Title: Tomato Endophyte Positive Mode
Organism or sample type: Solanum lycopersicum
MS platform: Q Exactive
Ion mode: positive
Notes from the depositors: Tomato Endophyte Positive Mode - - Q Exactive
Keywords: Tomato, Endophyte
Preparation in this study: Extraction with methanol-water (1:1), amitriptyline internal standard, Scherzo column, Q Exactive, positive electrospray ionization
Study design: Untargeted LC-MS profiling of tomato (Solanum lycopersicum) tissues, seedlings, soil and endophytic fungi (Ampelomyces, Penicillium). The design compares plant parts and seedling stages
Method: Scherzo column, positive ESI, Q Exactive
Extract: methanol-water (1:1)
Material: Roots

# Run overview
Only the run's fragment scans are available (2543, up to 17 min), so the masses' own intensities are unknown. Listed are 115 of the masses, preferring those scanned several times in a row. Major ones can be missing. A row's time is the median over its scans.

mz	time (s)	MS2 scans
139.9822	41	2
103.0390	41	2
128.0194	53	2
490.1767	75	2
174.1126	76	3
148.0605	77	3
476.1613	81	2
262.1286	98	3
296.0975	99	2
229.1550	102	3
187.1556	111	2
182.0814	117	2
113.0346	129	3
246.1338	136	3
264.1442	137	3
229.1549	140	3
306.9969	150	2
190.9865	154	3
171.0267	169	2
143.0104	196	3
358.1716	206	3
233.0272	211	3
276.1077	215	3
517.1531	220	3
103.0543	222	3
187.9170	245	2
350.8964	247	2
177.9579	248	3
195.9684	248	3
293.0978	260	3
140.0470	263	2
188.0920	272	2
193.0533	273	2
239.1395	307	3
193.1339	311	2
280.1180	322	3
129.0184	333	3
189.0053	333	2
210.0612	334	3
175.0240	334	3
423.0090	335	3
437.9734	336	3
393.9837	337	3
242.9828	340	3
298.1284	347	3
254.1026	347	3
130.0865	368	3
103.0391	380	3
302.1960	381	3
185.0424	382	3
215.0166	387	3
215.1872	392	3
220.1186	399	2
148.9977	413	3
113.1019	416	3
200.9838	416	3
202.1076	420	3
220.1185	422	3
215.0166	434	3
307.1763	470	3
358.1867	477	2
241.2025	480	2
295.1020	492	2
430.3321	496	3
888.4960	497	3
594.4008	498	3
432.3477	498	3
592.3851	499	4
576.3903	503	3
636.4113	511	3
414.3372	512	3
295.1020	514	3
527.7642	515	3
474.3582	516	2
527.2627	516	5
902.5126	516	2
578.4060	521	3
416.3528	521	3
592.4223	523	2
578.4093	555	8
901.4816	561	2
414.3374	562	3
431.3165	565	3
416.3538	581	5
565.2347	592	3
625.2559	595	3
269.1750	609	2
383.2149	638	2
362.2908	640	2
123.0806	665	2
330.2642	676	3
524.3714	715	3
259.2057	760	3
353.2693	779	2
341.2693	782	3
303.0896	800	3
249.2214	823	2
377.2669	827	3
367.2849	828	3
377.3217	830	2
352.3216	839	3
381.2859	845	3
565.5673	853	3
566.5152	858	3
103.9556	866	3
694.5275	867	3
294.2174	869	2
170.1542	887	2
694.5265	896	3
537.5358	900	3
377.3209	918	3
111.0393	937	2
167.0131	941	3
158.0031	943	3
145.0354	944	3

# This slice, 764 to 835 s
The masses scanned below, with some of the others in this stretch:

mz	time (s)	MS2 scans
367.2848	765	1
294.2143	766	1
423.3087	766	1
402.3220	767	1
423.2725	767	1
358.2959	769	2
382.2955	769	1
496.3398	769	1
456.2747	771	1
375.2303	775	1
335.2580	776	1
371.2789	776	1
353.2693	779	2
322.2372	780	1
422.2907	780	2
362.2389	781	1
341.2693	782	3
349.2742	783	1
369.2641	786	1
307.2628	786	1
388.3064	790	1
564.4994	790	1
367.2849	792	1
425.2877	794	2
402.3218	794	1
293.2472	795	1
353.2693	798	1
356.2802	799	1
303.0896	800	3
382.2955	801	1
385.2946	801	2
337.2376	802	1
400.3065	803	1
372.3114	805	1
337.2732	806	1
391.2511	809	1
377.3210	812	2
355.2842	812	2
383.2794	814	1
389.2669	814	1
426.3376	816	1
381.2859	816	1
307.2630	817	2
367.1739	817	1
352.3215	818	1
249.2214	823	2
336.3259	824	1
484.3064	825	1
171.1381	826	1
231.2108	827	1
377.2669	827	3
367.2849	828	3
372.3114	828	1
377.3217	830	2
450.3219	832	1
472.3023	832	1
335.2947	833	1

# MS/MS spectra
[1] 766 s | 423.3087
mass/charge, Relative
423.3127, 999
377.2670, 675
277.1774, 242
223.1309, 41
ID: Neutral losses: C2H6O to 377.2670. Candidate ion formulas, none certain: C23H44NaO5+ 0.15. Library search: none.

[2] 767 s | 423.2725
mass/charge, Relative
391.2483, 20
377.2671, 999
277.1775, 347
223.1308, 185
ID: Ion formula C22H40NaO6+; adduct and structure open. (p = 0.91).
Assigned peaks: 223.1308 C11H20NaO3+; 277.1775 C15H26NaO3+; 377.2671 C21H38NaO4+ (CH2O2 lost)

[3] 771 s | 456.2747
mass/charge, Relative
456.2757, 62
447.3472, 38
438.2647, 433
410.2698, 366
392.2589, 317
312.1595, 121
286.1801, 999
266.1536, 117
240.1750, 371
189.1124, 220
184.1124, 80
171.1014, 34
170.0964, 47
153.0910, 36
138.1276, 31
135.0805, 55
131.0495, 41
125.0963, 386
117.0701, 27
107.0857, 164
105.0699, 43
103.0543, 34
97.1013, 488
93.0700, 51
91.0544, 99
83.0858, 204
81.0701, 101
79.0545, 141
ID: Ion formula C27H38NO5+; adduct and structure open. (p = 1.00).
Assigned peaks: 79.0545 C6H7+; 81.0701 C6H9+; 83.0858 C6H11+; 91.0544 C7H7+; 93.0700 C7H9+; 97.1013 C7H13+; 105.0699 C8H9+; 107.0857 C8H11+; 125.0963 C8H13O+; 131.0495 C9H7O+; 135.0805 C9H11O+; 170.0964 C12H12N+; 184.1124 C13H14N+; 189.1124 C9H17O4+; 240.1750 C17H22N+; 266.1536 C18H20NO+; 286.1801 C18H24NO2+; 312.1595 C19H22NO3+; 392.2589 C26H34NO2+ (CH2O2 + H2O lost); 410.2698 C26H36NO3+ (CH2O2 lost); 438.2647 C27H36NO4+ (H2O lost); 456.2757 C27H38NO5+ (precursor)

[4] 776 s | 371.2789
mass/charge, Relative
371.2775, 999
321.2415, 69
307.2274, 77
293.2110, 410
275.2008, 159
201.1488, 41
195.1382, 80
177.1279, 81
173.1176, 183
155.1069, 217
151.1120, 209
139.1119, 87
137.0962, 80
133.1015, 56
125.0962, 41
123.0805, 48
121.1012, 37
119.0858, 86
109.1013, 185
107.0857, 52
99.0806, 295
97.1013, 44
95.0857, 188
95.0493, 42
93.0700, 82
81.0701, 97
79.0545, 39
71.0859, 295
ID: Candidate ion formulas, none certain: C21H39O5+ 0.86. If right, neutral C21H38O5, [M+H]+. If C21H39O5+: assigned product ions: 321.2415 C20H33O3+, 307.2274 C19H31O3+, 293.2110 C18H29O3+, 275.2008 C18H27O2+, 201.1488 C11H21O3+, 195.1382 C12H19O2+, 177.1279 C12H17O+, 173.1176 C9H17O3+, 155.1069 C9H15O2+, 151.1120 C10H15O+, 139.1119 C9H15O+, 137.0962 C9H13O+, 133.1015 C10H13+, 125.0962 C8H13O+, 123.0805 C8H11O+, 121.1012 C9H13+, 119.0858 C9H11+, 109.1013 C8H13+, 107.0857 C8H11+, 99.0806 C6H11O+, 97.1013 C7H13+, 95.0857 C7H11+, 95.0493 C6H7O+, 93.0700 C7H9+, 81.0701 C6H9+, 79.0545 C6H7+, 71.0859 C5H11+. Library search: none.

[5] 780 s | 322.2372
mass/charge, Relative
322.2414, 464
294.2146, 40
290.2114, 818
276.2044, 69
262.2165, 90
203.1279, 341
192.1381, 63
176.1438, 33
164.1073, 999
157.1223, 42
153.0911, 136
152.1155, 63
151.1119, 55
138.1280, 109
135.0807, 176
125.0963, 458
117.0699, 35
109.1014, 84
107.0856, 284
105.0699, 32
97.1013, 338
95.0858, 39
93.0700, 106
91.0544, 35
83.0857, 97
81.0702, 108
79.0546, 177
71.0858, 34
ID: C19H32NO3+ fits the precursor's mass; [M+H]+ of C19H31NO3. Structure not assigned.
Assigned peaks: 79.0546 C6H7+; 81.0702 C6H9+; 83.0857 C6H11+; 93.0700 C7H9+; 97.1013 C7H13+; 107.0856 C8H11+; 109.1014 C8H13+; 125.0963 C8H13O+; 135.0807 C9H11O+; 138.1280 C9H16N+; 151.1119 C10H15O+; 153.0911 C9H13O2+; 157.1223 C9H17O2+; 164.1073 C10H14NO+; 192.1381 C12H18NO+; 262.2165 C17H28NO+ (C2H4O2 lost); 290.2114 C18H28NO2+ (CH4O lost); 322.2414 C19H32NO3+ (precursor)

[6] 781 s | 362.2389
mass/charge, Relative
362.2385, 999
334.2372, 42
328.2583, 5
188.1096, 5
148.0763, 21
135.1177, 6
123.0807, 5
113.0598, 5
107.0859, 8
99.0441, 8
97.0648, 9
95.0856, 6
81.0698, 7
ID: Small ions: 135.1177 C10H15+, 123.0807 C8H11O+, 113.0598 C6H9O2+, 107.0859 C8H11+, 99.0441 C5H7O2+, 95.0856 C7H11+, 81.0698 C6H9+. No confident formula. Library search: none.

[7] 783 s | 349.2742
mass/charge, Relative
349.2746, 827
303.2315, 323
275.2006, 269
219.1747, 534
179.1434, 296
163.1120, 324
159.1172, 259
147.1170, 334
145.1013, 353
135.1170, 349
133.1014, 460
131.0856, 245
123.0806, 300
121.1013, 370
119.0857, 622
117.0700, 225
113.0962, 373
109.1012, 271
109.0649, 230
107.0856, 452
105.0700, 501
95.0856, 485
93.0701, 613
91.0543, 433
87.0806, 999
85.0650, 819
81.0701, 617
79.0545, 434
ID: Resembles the [M+H]+ spectrum of 14-(hydroxymethyl)-5,9-dimethyltetracyclo[11.2.1.0,.0,]hexadecan-5-ol (CC1(O)CCCC2(C)C1CCC13CC(CO)C(CCC12)C3, m/z 293.2475); the precursor differs by +C3H4O. (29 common, 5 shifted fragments) Likely C22H36O3, observed as [M+H]+. The formula is firmer than the structure.
Assigned peaks: 79.0545 C6H7+; 81.0701 C6H9+; 85.0650 C5H9O+; 91.0543 C7H7+; 93.0701 C7H9+; 95.0856 C7H11+; 105.0700 C8H9+; 107.0856 C8H11+; 109.0649 C7H9O+; 109.1012 C8H13+; 113.0962 C7H13O+; 117.0700 C9H9+; 119.0857 C9H11+; 121.1013 C9H13+; 123.0806 C8H11O+; 131.0856 C10H11+; 133.1014 C10H13+; 135.1170 C10H15+; 145.1013 C11H13+; 147.1170 C11H15+; 159.1172 C12H15+; 163.1120 C11H15O+; 179.1434 C12H19O+; 219.1747 C15H23O+; 275.2006 C18H27O2+ (C4H10O lost); 349.2746 C22H37O3+ (precursor)

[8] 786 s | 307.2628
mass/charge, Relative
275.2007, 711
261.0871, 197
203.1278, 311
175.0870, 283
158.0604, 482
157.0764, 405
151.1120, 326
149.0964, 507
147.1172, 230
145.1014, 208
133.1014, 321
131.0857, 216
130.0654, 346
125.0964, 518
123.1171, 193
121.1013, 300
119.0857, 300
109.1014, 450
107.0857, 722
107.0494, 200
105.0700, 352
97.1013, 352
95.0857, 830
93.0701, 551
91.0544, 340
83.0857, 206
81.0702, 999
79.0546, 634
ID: Ion formula C20H35O2+; adduct and structure open. (p = 1.00).
Assigned peaks: 79.0546 C6H7+; 81.0702 C6H9+; 83.0857 C6H11+; 91.0544 C7H7+; 93.0701 C7H9+; 95.0857 C7H11+; 97.1013 C7H13+; 105.0700 C8H9+; 107.0494 C7H7O+; 107.0857 C8H11+; 109.1014 C8H13+; 119.0857 C9H11+; 121.1013 C9H13+; 123.1171 C9H15+; 125.0964 C8H13O+; 131.0857 C10H11+; 133.1014 C10H13+; 145.1014 C11H13+; 147.1172 C11H15+; 149.0964 C10H13O+; 151.1120 C10H15O+

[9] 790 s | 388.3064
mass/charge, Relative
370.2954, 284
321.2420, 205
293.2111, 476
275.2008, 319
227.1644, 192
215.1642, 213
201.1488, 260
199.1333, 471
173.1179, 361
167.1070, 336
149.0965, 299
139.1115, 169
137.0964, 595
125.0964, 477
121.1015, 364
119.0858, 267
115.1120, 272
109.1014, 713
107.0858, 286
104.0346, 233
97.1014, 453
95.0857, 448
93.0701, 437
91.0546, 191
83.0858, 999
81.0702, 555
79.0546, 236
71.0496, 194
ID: Ion formula C21H42NO5+; adduct and structure open. (p = 0.96).
Assigned peaks: 71.0496 C4H7O+; 79.0546 C6H7+; 81.0702 C6H9+; 83.0858 C6H11+; 91.0546 C7H7+; 93.0701 C7H9+; 95.0857 C7H11+; 97.1014 C7H13+; 107.0858 C8H11+; 109.1014 C8H13+; 115.1120 C7H15O+; 119.0858 C9H11+; 121.1015 C9H13+; 125.0964 C8H13O+; 137.0964 C9H13O+; 139.1115 C9H15O+; 149.0965 C10H13O+; 167.1070 C10H15O2+; 173.1179 C9H17O3+; 199.1333 C11H19O3+; 201.1488 C11H21O3+; 215.1642 C12H23O3+; 227.1644 C13H23O3+; 275.2008 C18H27O2+; 293.2111 C18H29O3+; 321.2420 C20H33O3+; 370.2954 C21H40NO4+ (H2O lost)

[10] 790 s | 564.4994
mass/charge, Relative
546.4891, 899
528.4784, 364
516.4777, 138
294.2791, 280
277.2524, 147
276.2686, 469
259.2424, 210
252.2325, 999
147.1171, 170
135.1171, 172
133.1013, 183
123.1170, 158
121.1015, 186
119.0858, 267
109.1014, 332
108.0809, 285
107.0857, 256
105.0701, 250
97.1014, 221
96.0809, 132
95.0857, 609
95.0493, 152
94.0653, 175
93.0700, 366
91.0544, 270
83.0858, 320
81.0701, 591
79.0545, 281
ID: Precursor ion composition C35H66NO4+; no structure assigned.
Assigned peaks: 79.0545 C6H7+; 81.0701 C6H9+; 83.0858 C6H11+; 91.0544 C7H7+; 93.0700 C7H9+; 94.0653 C6H8N+; 95.0493 C6H7O+; 95.0857 C7H11+; 96.0809 C6H10N+; 97.1014 C7H13+; 105.0701 C8H9+; 107.0857 C8H11+; 108.0809 C7H10N+; 109.1014 C8H13+; 119.0858 C9H11+; 121.1015 C9H13+; 123.1170 C9H15+; 133.1013 C10H13+; 135.1171 C10H15+; 147.1171 C11H15+; 252.2325 C16H30NO+; 259.2424 C19H31+; 276.2686 C19H34N+; 277.2524 C19H33O+; 294.2791 C19H36NO+; 516.4777 C34H62NO2+ (CH4O2 lost); 528.4784 C35H62NO2+ (2 H2O lost); 546.4891 C35H64NO3+ (H2O lost)

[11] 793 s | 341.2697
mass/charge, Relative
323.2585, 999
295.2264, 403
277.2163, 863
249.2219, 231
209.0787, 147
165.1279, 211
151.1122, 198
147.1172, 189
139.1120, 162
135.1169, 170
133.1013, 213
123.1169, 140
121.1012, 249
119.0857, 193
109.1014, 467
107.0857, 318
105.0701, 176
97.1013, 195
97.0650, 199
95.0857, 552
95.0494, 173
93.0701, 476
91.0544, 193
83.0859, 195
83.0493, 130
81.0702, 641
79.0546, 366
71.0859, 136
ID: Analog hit: FA 18:2 ethyl ester | [M+H]+ | delta +31.9898 | +O2. 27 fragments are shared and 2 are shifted. So [M+H]+ of C20H36O4. Treat the relationship as a lead only.
Assigned peaks: 79.0546 C6H7+; 81.0702 C6H9+; 83.0493 C5H7O+; 83.0859 C6H11+; 91.0544 C7H7+; 93.0701 C7H9+; 95.0857 C7H11+; 97.0650 C6H9O+; 97.1013 C7H13+; 105.0701 C8H9+; 107.0857 C8H11+; 109.1014 C8H13+; 119.0857 C9H11+; 121.1012 C9H13+; 123.1169 C9H15+; 133.1013 C10H13+; 135.1169 C10H15+; 139.1120 C9H15O+; 147.1172 C11H15+; 151.1122 C10H15O+; 165.1279 C11H17O+; 277.2163 C18H29O2+; 295.2264 C18H31O3+ (C2H6O lost)

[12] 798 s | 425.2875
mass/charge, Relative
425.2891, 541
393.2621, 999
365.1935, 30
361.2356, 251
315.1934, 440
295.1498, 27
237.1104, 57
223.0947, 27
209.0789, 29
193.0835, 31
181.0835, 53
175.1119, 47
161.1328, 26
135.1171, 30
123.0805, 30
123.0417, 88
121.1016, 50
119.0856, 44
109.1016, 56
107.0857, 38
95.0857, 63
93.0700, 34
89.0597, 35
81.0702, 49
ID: Likely formula C22H42O6 ([M+Na]+, ion C22H42NaO6+). (p = 0.93).
Assigned peaks: 81.0702 C6H9+; 95.0857 C7H11+; 109.1016 C8H13+; 119.0856 C9H11+; 121.1016 C9H13+; 123.0417 C5H8NaO2+; 175.1119 C12H15O+; 181.0835 C8H14NaO3+; 237.1104 C11H18NaO4+; 393.2621 C21H38NaO5+ (CH4O lost); 425.2891 C22H42NaO6+ (precursor)

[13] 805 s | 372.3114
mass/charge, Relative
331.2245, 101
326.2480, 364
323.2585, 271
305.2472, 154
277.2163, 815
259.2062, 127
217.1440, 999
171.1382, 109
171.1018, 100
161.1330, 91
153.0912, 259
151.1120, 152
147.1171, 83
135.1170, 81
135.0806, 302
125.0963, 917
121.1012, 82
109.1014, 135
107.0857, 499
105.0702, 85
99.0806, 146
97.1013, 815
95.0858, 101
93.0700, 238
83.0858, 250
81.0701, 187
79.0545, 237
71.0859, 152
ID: Likely formula C21H38O4 ([M+NH4]+, ion C21H42NO4+). (p = 0.79). Likely class: Fatty Acyls.
Assigned peaks: 71.0859 C5H11+; 79.0545 C6H7+; 81.0701 C6H9+; 83.0858 C6H11+; 93.0700 C7H9+; 95.0858 C7H11+; 97.1013 C7H13+; 99.0806 C6H11O+; 105.0702 C8H9+; 107.0857 C8H11+; 109.1014 C8H13+; 121.1012 C9H13+; 125.0963 C8H13O+; 135.0806 C9H11O+; 135.1170 C10H15+; 147.1171 C11H15+; 151.1120 C10H15O+; 153.0912 C9H13O2+; 161.1330 C12H17+; 171.1018 C9H15O3+; 171.1382 C10H19O2+; 217.1440 C11H21O4+; 259.2062 C18H27O+; 277.2163 C18H29O2+; 305.2472 C20H33O2+; 323.2585 C20H35O3+

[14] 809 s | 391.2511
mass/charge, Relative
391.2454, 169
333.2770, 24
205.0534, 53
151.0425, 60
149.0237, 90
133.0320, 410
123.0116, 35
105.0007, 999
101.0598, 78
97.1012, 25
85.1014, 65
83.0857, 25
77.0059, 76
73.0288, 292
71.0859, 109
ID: Likely formula C20H38O5S ([M+H]+, ion C20H39O5S+). (p = 0.82).
Assigned peaks: 71.0859 C5H11+; 73.0288 C3H5O2+; 77.0059 C2H5OS+; 85.1014 C6H13+; 101.0598 C5H9O2+; 105.0007 C3H5O2S+; 133.0320 C5H9O2S+; 151.0425 C5H11O3S+; 205.0534 C8H13O4S+

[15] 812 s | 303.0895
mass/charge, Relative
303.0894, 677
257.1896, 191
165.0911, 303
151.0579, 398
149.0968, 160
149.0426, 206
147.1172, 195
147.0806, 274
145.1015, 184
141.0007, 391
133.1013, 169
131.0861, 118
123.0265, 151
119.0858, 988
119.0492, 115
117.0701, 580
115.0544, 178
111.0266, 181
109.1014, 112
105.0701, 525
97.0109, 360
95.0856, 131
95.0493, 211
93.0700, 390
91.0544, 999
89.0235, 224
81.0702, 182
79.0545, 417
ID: Neutral losses: C6H12O6 to 123.0265. Candidate ion formulas, none certain: C13H19O6S+ 0.76. If right, neutral C13H18O6S, [M+H]+. If C13H19O6S+: fragment formulas: 165.0911 C10H13O2+, 151.0579 C9H11S+, 149.0968 C10H13O+, 149.0426 C9H9S+, 147.1172 C11H15+, 147.0806 C10H11O+, 145.1015 C11H13+, 141.0007 C6H5O2S+, 133.1013 C10H13+, 131.0861 C10H11+, 123.0265 C7H7S+, 119.0858 C9H11+, 119.0492 C8H7O+, 117.0701 C9H9+, 115.0544 C9H7+, 111.0266 C6H7S+, 109.1014 C8H13+, 105.0701 C8H9+, 97.0109 C5H5S+, 95.0856 C7H11+, 95.0493 C6H7O+, 93.0700 C7H9+, 91.0544 C7H7+, 89.0235 C3H5O3+, 81.0702 C6H9+, 79.0545 C6H7+. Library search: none.

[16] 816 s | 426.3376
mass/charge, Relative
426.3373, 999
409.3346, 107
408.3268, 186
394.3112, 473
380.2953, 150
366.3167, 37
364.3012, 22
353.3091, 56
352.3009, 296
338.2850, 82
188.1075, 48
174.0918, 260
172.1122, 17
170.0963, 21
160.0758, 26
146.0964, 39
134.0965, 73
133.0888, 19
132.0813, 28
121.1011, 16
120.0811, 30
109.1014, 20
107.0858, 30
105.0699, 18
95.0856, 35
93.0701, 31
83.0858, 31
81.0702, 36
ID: Ion formula C28H44NO2+; adduct and structure open. (p = 0.99).
Assigned peaks: 81.0702 C6H9+; 83.0858 C6H11+; 93.0701 C7H9+; 95.0856 C7H11+; 107.0858 C8H11+; 109.1014 C8H13+; 120.0811 C8H10N+; 132.0813 C9H10N+; 134.0965 C9H12N+; 146.0964 C10H12N+; 160.0758 C10H10NO+; 170.0963 C12H12N+; 174.0918 C11H12NO+; 188.1075 C12H14NO+; 338.2850 C24H36N+ (C4H8O2 lost); 352.3009 C25H38N+ (C3H6O2 lost); 353.3091 C25H39N+•; 364.3012 C26H38N+ (C2H6O2 lost); 366.3167 C26H40N+ (C2H4O2 lost); 380.2953 C26H38NO+ (C2H6O lost); 394.3112 C27H40NO+ (CH4O lost); 408.3268 C28H42NO+ (H2O lost); 409.3346 C28H43NO+•; 426.3373 C28H44NO2+ (precursor)

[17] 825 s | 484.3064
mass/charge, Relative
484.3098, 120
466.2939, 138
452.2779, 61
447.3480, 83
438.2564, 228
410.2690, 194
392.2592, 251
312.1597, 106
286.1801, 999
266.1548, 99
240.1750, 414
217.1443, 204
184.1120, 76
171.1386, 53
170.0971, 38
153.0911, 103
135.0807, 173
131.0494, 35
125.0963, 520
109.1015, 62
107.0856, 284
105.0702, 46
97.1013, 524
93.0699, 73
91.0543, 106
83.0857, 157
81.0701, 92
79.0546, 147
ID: Ion formula C29H42NO5+; adduct and structure open. (p = 0.99).
Assigned peaks: 79.0546 C6H7+; 81.0701 C6H9+; 83.0857 C6H11+; 91.0543 C7H7+; 93.0699 C7H9+; 97.1013 C7H13+; 105.0702 C8H9+; 107.0856 C8H11+; 109.1015 C8H13+; 125.0963 C8H13O+; 135.0807 C9H11O+; 153.0911 C9H13O2+; 171.1386 C10H19O2+; 184.1120 C13H14N+; 217.1443 C11H21O4+; 240.1750 C17H22N+; 266.1548 C18H20NO+; 286.1801 C18H24NO2+; 312.1597 C19H22NO3+; 392.2592 C26H34NO2+ (C3H8O3 lost); 410.2690 C26H36NO3+ (C3H6O2 lost); 466.2939 C29H40NO4+ (H2O lost); 484.3098 C29H42NO5+ (precursor)

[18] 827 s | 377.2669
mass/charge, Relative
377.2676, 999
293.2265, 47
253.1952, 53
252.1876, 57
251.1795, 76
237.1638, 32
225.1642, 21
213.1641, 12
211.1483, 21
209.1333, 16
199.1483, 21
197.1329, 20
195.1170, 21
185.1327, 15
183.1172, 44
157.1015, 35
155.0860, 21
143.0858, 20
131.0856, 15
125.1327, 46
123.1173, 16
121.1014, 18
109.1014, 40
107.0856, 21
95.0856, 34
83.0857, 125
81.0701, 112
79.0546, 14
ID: Likely formula C21H38O4 ([M+Na]+, ion C21H38NaO4+). This ion alone may not settle the call. (p = 0.80).
Assigned peaks: 79.0546 C6H7+; 81.0701 C6H9+; 83.0857 C6H11+; 95.0856 C7H11+; 107.0856 C8H11+; 109.1014 C8H13+; 121.1014 C9H13+; 123.1173 C9H15+; 125.1327 C9H17+; 131.0856 C10H11+; 143.0858 C11H11+; 155.0860 C12H11+; 157.1015 C12H13+; 183.1172 C14H15+; 185.1327 C14H17+; 197.1329 C15H17+; 199.1483 C15H19+; 253.1952 C19H25+; 377.2676 C21H38NaO4+ (precursor)

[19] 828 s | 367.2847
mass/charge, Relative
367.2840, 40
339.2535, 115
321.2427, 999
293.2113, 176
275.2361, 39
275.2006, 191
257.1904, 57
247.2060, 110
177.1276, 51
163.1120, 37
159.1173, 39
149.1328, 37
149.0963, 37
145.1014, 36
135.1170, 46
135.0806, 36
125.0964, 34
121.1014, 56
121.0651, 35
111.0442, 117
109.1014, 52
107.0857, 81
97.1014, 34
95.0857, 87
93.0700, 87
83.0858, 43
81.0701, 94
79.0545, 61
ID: Likely formula C22H38O4 ([M+H]+, ion C22H39O4+). (p = 0.76).
Assigned peaks: 79.0545 C6H7+; 81.0701 C6H9+; 83.0858 C6H11+; 93.0700 C7H9+; 95.0857 C7H11+; 107.0857 C8H11+; 109.1014 C8H13+; 111.0442 C6H7O2+; 121.1014 C9H13+; 135.1170 C10H15+; 177.1276 C12H17O+; 247.2060 C17H27O+; 293.2113 C18H29O3+ (C4H10O lost); 321.2427 C20H33O3+ (C2H6O lost); 339.2535 C20H35O4+ (C2H4 lost); 367.2840 C22H39O4+ (precursor)

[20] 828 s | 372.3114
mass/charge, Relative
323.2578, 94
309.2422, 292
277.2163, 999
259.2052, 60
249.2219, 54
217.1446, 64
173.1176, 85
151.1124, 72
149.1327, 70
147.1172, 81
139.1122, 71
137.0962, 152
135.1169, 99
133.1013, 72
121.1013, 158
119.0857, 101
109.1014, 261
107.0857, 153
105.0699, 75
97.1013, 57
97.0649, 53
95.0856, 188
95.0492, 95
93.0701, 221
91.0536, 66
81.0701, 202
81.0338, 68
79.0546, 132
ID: Appears at about the same time as scan 18, and the two masses fit one molecule, C21H38O4, as [M+Na]+ there and [M+NH4]+ here. The ion is then C21H42NO4+.
Assigned peaks: 79.0546 C6H7+; 81.0338 C5H5O+; 81.0701 C6H9+; 91.0536 C7H7+; 93.0701 C7H9+; 95.0492 C6H7O+; 95.0856 C7H11+; 97.0649 C6H9O+; 97.1013 C7H13+; 105.0699 C8H9+; 107.0857 C8H11+; 109.1014 C8H13+; 119.0857 C9H11+; 121.1013 C9H13+; 133.1013 C10H13+; 135.1169 C10H15+; 137.0962 C9H13O+; 139.1122 C9H15O+; 147.1172 C11H15+; 149.1327 C11H17+; 151.1124 C10H15O+; 173.1176 C9H17O3+; 217.1446 C11H21O4+; 259.2052 C18H27O+; 277.2163 C18H29O2+; 309.2422 C19H33O3+; 323.2578 C20H35O3+

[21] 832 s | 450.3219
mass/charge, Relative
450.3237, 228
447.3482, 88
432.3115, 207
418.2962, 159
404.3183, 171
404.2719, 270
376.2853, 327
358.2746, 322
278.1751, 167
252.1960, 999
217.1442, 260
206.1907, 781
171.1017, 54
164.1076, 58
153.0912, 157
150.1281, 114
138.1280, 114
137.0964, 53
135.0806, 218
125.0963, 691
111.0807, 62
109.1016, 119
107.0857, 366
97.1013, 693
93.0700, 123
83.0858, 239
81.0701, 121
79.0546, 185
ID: Ion formula C26H44NO5+; adduct and structure open. (p = 1.00).
Assigned peaks: 79.0546 C6H7+; 81.0701 C6H9+; 83.0858 C6H11+; 93.0700 C7H9+; 97.1013 C7H13+; 107.0857 C8H11+; 109.1016 C8H13+; 111.0807 C7H11O+; 125.0963 C8H13O+; 135.0806 C9H11O+; 137.0964 C9H13O+; 138.1280 C9H16N+; 150.1281 C10H16N+; 153.0912 C9H13O2+; 164.1076 C10H14NO+; 171.1017 C9H15O3+; 206.1907 C14H24N+; 217.1442 C11H21O4+; 252.1960 C15H26NO2+; 278.1751 C16H24NO3+; 358.2746 C23H36NO2+ (C3H8O3 lost); 376.2853 C23H38NO3+ (C3H6O2 lost); 404.3183 C25H42NO3+ (CH2O2 lost); 418.2962 C25H40NO4+ (CH4O lost); 432.3115 C26H42NO4+ (H2O lost); 450.3237 C26H44NO5+ (precursor)

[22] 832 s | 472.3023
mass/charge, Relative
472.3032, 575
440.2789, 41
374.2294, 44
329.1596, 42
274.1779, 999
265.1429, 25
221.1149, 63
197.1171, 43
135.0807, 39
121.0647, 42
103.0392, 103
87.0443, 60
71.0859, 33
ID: Likely formula C26H43NO5 ([M+Na]+, ion C26H43NNaO5+). This ion alone may not settle the call. (p = 0.86).
Assigned peaks: 87.0443 C4H7O2+; 103.0392 C4H7O3+; 121.0647 C8H9O+; 197.1171 C11H17O3+; 221.1149 C11H18NaO3+; 274.1779 C15H25NNaO2+; 374.2294 C20H33NNaO4+ (C6H10O lost); 440.2789 C25H39NNaO4+ (CH4O lost); 472.3032 C26H43NNaO5+ (precursor)

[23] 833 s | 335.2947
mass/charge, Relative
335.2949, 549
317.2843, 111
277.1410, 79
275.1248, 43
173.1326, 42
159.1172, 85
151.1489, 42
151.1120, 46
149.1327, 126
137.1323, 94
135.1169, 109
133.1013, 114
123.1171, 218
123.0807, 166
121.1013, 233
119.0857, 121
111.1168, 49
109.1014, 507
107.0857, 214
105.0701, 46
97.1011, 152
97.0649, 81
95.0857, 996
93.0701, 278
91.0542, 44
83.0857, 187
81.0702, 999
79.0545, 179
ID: Ion formula C22H39O2+; adduct and structure open. (p = 1.00).
Assigned peaks: 79.0545 C6H7+; 81.0702 C6H9+; 83.0857 C6H11+; 91.0542 C7H7+; 93.0701 C7H9+; 95.0857 C7H11+; 97.0649 C6H9O+; 97.1011 C7H13+; 105.0701 C8H9+; 107.0857 C8H11+; 109.1014 C8H13+; 111.1168 C8H15+; 119.0857 C9H11+; 121.1013 C9H13+; 123.0807 C8H11O+; 123.1171 C9H15+; 133.1013 C10H13+; 135.1169 C10H15+; 137.1323 C10H17+; 149.1327 C11H17+; 151.1120 C10H15O+; 151.1489 C11H19+; 159.1172 C12H15+; 173.1326 C13H17+; 317.2843 C22H37O+ (H2O lost); 335.2949 C22H39O2+ (precursor)

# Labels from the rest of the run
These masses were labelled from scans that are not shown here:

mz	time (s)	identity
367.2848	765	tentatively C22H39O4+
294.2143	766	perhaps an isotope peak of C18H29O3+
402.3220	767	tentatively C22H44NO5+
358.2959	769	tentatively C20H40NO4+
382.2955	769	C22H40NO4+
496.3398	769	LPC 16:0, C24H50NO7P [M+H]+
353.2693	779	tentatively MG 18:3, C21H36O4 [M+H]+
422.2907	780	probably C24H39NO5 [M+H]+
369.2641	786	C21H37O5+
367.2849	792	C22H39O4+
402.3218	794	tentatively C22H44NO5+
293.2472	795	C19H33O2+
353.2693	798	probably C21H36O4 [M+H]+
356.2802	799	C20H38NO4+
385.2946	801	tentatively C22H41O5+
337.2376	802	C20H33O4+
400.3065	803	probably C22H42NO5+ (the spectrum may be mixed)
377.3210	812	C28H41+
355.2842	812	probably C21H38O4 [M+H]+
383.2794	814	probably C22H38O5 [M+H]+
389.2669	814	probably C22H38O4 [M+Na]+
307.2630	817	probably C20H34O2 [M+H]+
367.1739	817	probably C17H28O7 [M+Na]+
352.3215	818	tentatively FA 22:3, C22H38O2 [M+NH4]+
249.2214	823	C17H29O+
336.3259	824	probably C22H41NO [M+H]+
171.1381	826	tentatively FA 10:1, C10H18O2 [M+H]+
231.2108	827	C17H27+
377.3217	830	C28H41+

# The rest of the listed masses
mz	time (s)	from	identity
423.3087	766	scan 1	unknown
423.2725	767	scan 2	C22H40NaO6+
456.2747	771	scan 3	C27H38NO5+
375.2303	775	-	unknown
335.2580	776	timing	probably [M+H-H2O]+ of the molecule that gives 353.2693 (tentatively MG 18:3)
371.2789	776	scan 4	unknown
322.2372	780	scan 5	probably C19H31NO3 [M+H]+
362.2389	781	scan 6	unknown
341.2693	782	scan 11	probably C20H36O4 [M+H]+
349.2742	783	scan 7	probably C22H36O3 [M+H]+
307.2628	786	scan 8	C20H35O2+
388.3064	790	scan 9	C21H42NO5+
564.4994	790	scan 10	C35H66NO4+
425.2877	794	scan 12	probably C22H42O6 [M+Na]+
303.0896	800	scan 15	unknown
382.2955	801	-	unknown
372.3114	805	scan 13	probably C21H38O4 [M+NH4]+
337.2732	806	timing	probably [M+H-H2O]+ of the molecule that gives 372.3114 (C21H38O4)
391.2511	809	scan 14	probably C20H38O5S [M+H]+
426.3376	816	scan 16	C28H44NO2+
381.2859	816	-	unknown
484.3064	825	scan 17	C29H42NO5+
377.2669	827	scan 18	probably C21H38O4 [M+Na]+
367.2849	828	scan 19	probably C22H38O4 [M+H]+
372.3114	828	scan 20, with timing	probably [M+NH4]+ of the molecule that gives 377.2669 (C21H38O4)
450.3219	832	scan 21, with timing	probably [M+H]+ of the molecule that gives 472.3023 (C26H43NO5)
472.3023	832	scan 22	probably C26H43NO5 [M+Na]+
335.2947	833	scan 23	C22H39O2+

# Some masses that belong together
- At 779 s, 2 masses probably come from one molecule, tentatively MG 18:3 (C21H36O4): 353.2693 [M+H]+ and 335.2580 [M+H-H2O]+.
- At 805 s, 2 masses probably come from one molecule, C21H38O4: 372.3114 [M+NH4]+ and 337.2732 [M+H-H2O]+.
- At 827 s, 2 masses probably come from one molecule, C21H38O4: 377.2669 [M+Na]+ and 372.3114 [M+NH4]+.
- At 832 s, 2 masses probably come from one molecule, C26H43NO5: 472.3023 [M+Na]+ and 450.3219 [M+H]+.